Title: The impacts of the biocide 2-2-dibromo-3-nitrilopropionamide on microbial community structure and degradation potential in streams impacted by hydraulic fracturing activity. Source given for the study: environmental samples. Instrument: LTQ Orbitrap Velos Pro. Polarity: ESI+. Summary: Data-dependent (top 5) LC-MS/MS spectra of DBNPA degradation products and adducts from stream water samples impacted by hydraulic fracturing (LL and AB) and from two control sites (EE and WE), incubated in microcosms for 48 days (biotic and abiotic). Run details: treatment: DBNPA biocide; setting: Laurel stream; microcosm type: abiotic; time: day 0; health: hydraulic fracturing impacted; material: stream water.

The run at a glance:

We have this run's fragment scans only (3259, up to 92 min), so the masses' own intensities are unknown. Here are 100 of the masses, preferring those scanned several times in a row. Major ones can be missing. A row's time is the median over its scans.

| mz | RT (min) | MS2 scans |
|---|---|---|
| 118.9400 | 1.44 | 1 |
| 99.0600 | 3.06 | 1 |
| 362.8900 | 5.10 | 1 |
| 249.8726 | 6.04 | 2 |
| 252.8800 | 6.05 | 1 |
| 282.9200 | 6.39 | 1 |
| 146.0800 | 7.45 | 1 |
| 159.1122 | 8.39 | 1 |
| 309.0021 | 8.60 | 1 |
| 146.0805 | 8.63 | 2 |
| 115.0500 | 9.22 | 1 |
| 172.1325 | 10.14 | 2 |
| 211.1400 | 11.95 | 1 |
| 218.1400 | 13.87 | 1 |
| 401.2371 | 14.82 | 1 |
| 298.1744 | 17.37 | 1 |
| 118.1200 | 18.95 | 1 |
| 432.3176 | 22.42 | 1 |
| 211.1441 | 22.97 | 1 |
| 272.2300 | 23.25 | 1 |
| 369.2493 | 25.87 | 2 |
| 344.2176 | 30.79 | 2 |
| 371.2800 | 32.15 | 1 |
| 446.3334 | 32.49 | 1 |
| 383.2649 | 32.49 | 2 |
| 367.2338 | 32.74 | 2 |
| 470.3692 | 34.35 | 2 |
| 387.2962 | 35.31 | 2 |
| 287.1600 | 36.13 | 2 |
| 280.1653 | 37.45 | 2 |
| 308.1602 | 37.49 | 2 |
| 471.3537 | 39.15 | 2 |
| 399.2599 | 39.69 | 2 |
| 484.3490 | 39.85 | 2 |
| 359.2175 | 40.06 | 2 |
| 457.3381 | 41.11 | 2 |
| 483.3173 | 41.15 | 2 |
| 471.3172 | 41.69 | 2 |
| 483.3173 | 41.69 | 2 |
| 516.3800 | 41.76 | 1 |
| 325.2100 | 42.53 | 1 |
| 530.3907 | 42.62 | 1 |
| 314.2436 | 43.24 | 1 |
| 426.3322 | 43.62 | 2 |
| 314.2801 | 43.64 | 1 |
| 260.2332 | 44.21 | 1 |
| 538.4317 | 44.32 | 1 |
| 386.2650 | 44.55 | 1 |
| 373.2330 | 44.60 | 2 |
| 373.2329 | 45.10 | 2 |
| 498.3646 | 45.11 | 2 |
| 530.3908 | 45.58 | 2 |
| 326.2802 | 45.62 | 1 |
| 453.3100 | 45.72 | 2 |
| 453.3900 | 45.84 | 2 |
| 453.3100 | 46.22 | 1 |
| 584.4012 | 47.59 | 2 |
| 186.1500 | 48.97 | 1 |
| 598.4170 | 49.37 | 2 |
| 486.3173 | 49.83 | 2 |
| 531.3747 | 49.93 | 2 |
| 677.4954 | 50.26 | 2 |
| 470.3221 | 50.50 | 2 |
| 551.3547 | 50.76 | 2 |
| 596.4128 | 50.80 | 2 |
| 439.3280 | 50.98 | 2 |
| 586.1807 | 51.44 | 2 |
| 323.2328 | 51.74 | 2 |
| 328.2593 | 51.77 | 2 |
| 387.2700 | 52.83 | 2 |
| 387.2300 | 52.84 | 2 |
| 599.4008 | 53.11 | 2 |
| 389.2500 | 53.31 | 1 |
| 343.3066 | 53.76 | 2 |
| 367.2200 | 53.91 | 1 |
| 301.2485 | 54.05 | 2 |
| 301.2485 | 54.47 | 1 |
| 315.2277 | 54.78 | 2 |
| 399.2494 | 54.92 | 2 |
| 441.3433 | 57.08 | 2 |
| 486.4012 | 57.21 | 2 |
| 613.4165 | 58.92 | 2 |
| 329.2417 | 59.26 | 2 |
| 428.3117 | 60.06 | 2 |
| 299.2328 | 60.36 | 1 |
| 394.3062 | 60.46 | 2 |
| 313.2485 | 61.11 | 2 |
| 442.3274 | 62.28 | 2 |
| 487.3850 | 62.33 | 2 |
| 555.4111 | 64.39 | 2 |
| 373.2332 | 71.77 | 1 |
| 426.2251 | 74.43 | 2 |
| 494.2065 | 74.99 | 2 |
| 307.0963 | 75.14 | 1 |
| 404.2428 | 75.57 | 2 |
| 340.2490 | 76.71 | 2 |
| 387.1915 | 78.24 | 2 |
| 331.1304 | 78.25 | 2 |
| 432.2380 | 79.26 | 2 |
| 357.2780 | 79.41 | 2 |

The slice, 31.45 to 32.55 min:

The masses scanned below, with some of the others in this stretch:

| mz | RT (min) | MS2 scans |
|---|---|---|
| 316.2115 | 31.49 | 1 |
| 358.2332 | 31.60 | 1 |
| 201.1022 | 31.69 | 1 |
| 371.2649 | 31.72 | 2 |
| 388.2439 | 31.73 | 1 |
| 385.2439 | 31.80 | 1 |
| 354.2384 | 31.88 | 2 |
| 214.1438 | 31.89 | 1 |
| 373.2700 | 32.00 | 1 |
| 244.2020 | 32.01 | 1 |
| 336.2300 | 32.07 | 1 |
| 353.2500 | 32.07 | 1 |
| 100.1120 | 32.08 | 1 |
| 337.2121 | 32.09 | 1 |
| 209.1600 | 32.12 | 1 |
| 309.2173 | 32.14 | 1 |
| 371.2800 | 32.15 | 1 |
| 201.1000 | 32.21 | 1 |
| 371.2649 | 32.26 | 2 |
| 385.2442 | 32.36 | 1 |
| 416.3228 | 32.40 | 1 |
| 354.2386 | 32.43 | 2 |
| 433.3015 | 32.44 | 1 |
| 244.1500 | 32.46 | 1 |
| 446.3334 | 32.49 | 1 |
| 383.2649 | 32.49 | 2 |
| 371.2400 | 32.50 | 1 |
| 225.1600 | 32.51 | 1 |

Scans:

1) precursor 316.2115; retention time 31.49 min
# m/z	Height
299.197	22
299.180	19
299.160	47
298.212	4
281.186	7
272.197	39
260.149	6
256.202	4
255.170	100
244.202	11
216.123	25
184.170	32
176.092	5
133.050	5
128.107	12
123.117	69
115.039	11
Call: Losses from the precursor: C5H8O4 to 184.170. Fragments: 260.149 C12H22NO5+, 216.123 C10H18NO4+, 184.170 C11H22NO+, 128.107 C7H14NO+, 123.117 C9H15+, 115.039 C5H7O3+. Tentative composition C16H30NO5+. (p = 0.80) Class: Fatty Acyls.

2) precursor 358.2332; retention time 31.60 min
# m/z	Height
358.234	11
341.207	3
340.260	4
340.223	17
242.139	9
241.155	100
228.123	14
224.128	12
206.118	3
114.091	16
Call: Peaks explained: 340.223 C17H30N3O4+, 241.155 C12H21N2O3+, 114.091 C6H12NO+. Ion C17H32N3O5+, likely [M+H]+ of C17H31N3O5; structure open. (p = 0.94)

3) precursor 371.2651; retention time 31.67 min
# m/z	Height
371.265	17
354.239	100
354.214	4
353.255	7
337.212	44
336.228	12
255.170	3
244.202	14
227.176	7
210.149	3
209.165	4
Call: Losses from the precursor: NH3 to 354.239, H2O + NH3 to 336.228. Fragments: 354.239 C18H32N3O4+, 336.228 C18H30N3O3+, 244.202 C12H26N3O2+. [M+H]+ of C18H34N4O4; a weak lead is N'-[6-[(6-amino-6-oxohexanoyl)amino]hexyl]hexanediamide, NC(=O)CCCCC(=O)NCCCCCCNC(=O)CCCCC(N)=O or something close to it. (p = 0.50).
Chance of each structure for C18H34N4O4 [M+H]+:
  N'-[6-[(6-amino-6-oxohexanoyl)amino]hexyl]hexanediamide, NC(=O)CCCCC(=O)NCCCCCCNC(=O)CCCCC(N)=O 22%
  something else 78%

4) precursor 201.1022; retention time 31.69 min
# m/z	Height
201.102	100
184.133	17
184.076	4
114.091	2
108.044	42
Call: Fragment formulas: 184.076 C12H10NO+, 108.044 C6H6NO+. Likely 4,4`-Oxydianiline, Nc1ccc(Oc2ccc(N)cc2)cc1 (C12H12N2O, [M+H]+). (p = 0.90).
Chance of each structure for C12H12N2O [M+H]+:
  4,4`-Oxydianiline, Nc1ccc(Oc2ccc(N)cc2)cc1 90%
  something else 10%

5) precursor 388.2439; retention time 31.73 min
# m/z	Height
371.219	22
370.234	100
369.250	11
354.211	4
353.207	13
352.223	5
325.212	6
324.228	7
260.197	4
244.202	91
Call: Losses from the precursor: NH3 to 371.219, H2O to 370.234, H2O + NH3 to 353.207. Fragments: 370.234 C18H32N3O5+, 244.202 C12H26N3O2+. Tentative composition C18H34N3O6+. (p = 0.74)

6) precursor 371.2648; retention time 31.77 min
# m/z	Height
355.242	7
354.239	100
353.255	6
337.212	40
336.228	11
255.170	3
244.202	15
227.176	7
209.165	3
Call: Assigned ions: 354.239 C18H32N3O4+, 353.255 C18H33N4O3+, 336.228 C18H30N3O3+, 244.202 C12H26N3O2+, 227.176 C12H23N2O2+. Ion C18H35N4O4+, likely [M+H]+ of C18H34N4O4; structure open. (p = 0.88).
Chance of each structure for C18H34N4O4 [M+H]+:
  N'-[6-[(6-amino-6-oxohexanoyl)amino]hexyl]hexanediamide, NC(=O)CCCCC(=O)NCCCCCCNC(=O)CCCCC(N)=O 31%
  something else 69%

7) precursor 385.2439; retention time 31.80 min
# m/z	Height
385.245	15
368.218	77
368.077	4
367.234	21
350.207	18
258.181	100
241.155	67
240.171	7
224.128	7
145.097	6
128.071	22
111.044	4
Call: Peaks explained: 368.218 C18H30N3O5+, 258.181 C12H24N3O3+, 241.155 C12H21N2O3+, 128.071 C6H10NO2+. Ion C18H33N4O5+, likely [M+H]+ of C18H32N4O5; structure open. (p = 0.90)

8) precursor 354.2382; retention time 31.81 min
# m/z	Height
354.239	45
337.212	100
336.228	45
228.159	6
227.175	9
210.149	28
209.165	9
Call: Fragments: 337.212 C18H29N2O4+, 336.228 C18H30N3O3+, 228.159 C12H22NO3+, 227.175 C12H23N2O2+, 210.149 C12H20NO2+, 209.165 C12H21N2O+. Composition C18H32N3O4+; not identified further. (p = 1.00)

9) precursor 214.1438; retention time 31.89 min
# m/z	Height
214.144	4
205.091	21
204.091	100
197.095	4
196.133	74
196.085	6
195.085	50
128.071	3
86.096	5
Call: Losses from the precursor: H2O to 196.133. Assigned ions: 196.133 C11H18NO2+, 86.096 C5H12N+. Tentative composition C11H20NO3+. Some main peaks are unassigned, so the spectrum may be mixed.

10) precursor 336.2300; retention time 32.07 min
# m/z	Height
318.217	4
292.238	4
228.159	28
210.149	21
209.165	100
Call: Candidate ion formulas, none certain: C18H30N3O3+ 0.66. If right, neutral C18H29N3O3, [M+H]+. Assuming C18H30N3O3+: fragments: 228.159 C12H22NO3+, 210.149 C12H20NO2+, 209.165 C12H21N2O+.

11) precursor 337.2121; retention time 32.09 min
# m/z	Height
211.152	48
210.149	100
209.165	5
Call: Assigned product ions: 210.149 C12H20NO2+, 209.165 C12H21N2O+. Tentative composition C18H29N2O4+. (p = 0.61)

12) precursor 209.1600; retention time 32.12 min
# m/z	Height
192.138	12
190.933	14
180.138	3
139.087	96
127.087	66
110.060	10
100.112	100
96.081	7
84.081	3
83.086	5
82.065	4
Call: Not annotated.

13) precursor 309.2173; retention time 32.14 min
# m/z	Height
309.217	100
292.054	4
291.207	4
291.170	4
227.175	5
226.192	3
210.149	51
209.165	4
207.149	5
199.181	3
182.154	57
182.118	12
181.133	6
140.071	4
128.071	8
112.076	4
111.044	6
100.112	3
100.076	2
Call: Assigned product ions: 210.149 C12H20NO2+, 182.154 C11H20NO+, 182.118 C10H16NO2+. Ion C17H29N2O3+, likely [M+H]+ of C17H28N2O3; structure open. (p = 0.80)

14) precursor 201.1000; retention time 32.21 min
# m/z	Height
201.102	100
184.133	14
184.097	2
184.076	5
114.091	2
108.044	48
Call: Assigned ions: 184.076 C12H10NO+, 108.044 C6H6NO+. Ion C12H13N2O+, likely [M+H]+ of C12H12N2O; structure open. (p = 0.85).
Chance of each structure for C12H12N2O [M+H]+:
  4,4`-Oxydianiline, Nc1ccc(Oc2ccc(N)cc2)cc1 12%
  something else 88%

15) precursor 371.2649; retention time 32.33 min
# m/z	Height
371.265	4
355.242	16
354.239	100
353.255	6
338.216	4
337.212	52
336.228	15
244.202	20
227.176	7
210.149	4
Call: Losses from the precursor: NH3 to 354.239, H2O + NH3 to 336.228. Fragment formulas: 354.239 C18H32N3O4+, 336.228 C18H30N3O3+, 244.202 C12H26N3O2+. [M+H]+ of C18H34N4O4; a weak lead is N'-[6-[(6-amino-6-oxohexanoyl)amino]hexyl]hexanediamide, NC(=O)CCCCC(=O)NCCCCCCNC(=O)CCCCC(N)=O or something close to it. (p = 0.50).
Chance of each structure for C18H34N4O4 [M+H]+:
  N'-[6-[(6-amino-6-oxohexanoyl)amino]hexyl]hexanediamide, NC(=O)CCCCC(=O)NCCCCCCNC(=O)CCCCC(N)=O 22%
  something else 78%

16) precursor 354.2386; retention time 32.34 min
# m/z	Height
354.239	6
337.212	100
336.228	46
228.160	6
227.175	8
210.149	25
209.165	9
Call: Assigned ions: 337.212 C18H29N2O4+, 336.228 C18H30N3O3+, 228.160 C12H22NO3+, 227.175 C12H23N2O2+, 210.149 C12H20NO2+, 209.165 C12H21N2O+. Composition C18H32N3O4+; not identified further. (p = 1.00)

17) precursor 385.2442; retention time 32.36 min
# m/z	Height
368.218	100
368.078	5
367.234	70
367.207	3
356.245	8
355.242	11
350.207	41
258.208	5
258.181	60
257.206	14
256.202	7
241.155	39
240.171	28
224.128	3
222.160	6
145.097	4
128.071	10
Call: Assigned ions: 368.218 C18H30N3O5+, 367.234 C18H31N4O4+, 350.207 C18H28N3O4+, 258.181 C12H24N3O3+. Ion C18H33N4O5+, likely [M+H]+ of C18H32N4O5; structure open. (p = 0.91)

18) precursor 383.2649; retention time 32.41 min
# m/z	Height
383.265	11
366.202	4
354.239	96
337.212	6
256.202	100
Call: Candidate ion formulas, none certain: C19H35N4O4+ 0.49.

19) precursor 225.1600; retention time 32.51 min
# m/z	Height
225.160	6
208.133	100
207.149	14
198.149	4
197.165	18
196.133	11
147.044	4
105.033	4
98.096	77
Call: Fragments: 208.133 C12H18NO2+, 197.165 C11H21N2O+, 98.096 C6H12N+. Composition C12H21N2O2+; not identified further. (p = 0.99)

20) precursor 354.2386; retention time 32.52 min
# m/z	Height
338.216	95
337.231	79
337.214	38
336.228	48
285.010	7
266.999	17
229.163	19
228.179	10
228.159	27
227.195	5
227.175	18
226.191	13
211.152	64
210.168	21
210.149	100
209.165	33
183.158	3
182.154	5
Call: Losses from the precursor: H2O to 336.228. Assigned product ions: 336.228 C18H30N3O3+, 210.149 C12H20NO2+. Ion C18H32N3O4+, likely [M+H]+ of C18H31N3O4; structure open.

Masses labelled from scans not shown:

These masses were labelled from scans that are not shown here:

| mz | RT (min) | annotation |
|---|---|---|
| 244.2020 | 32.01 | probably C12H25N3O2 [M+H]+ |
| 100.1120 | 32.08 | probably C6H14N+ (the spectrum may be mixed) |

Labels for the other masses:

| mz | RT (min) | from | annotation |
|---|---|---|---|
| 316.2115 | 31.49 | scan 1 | tentatively C16H30NO5+ |
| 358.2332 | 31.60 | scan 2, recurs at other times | probably C17H31N3O5 [M+H]+ (perhaps background, or a peak's tail) |
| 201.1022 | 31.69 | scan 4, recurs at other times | likely 4,4`-Oxydianiline, C12H12N2O [M+H]+, usually a lab contaminant (perhaps background, or a peak's tail) |
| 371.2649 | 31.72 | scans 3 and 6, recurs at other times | tentatively N'-[6-[(6-amino-6-oxohexanoyl)amino]hexyl]hexanediamide or an isomer, C18H34N4O4 [M+H]+, usually a lab contaminant (perhaps background, or a peak's tail) |
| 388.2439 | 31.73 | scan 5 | tentatively C18H34N3O6+ |
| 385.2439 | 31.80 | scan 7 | probably C18H32N4O5 [M+H]+ |
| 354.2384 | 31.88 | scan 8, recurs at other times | C18H32N3O4+ (perhaps background, or a peak's tail) |
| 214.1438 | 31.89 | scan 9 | tentatively C11H20NO3+ (the spectrum may be mixed) |
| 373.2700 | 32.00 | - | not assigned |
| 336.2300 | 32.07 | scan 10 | not assigned |
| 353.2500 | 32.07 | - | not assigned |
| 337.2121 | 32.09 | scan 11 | tentatively C18H29N2O4+ |
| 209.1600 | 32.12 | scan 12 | not assigned |
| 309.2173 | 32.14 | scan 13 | probably C17H28N2O3 [M+H]+ |
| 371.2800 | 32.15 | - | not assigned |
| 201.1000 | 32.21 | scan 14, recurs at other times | probably C12H12N2O [M+H]+ (perhaps background, or a peak's tail) |
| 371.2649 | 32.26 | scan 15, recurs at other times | tentatively N'-[6-[(6-amino-6-oxohexanoyl)amino]hexyl]hexanediamide or an isomer, C18H34N4O4 [M+H]+, usually a lab contaminant (perhaps background, or a peak's tail) |
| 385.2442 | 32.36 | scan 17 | probably C18H32N4O5 [M+H]+ |
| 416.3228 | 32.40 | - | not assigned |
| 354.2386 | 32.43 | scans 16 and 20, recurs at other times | probably C18H31N3O4 [M+H]+ (perhaps background, or a peak's tail) |
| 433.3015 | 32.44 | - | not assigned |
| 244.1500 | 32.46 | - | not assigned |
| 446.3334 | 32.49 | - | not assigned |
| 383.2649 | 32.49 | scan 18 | not assigned |
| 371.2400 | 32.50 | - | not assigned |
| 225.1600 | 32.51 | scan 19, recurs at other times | C12H21N2O2+ (perhaps background, or a peak's tail) |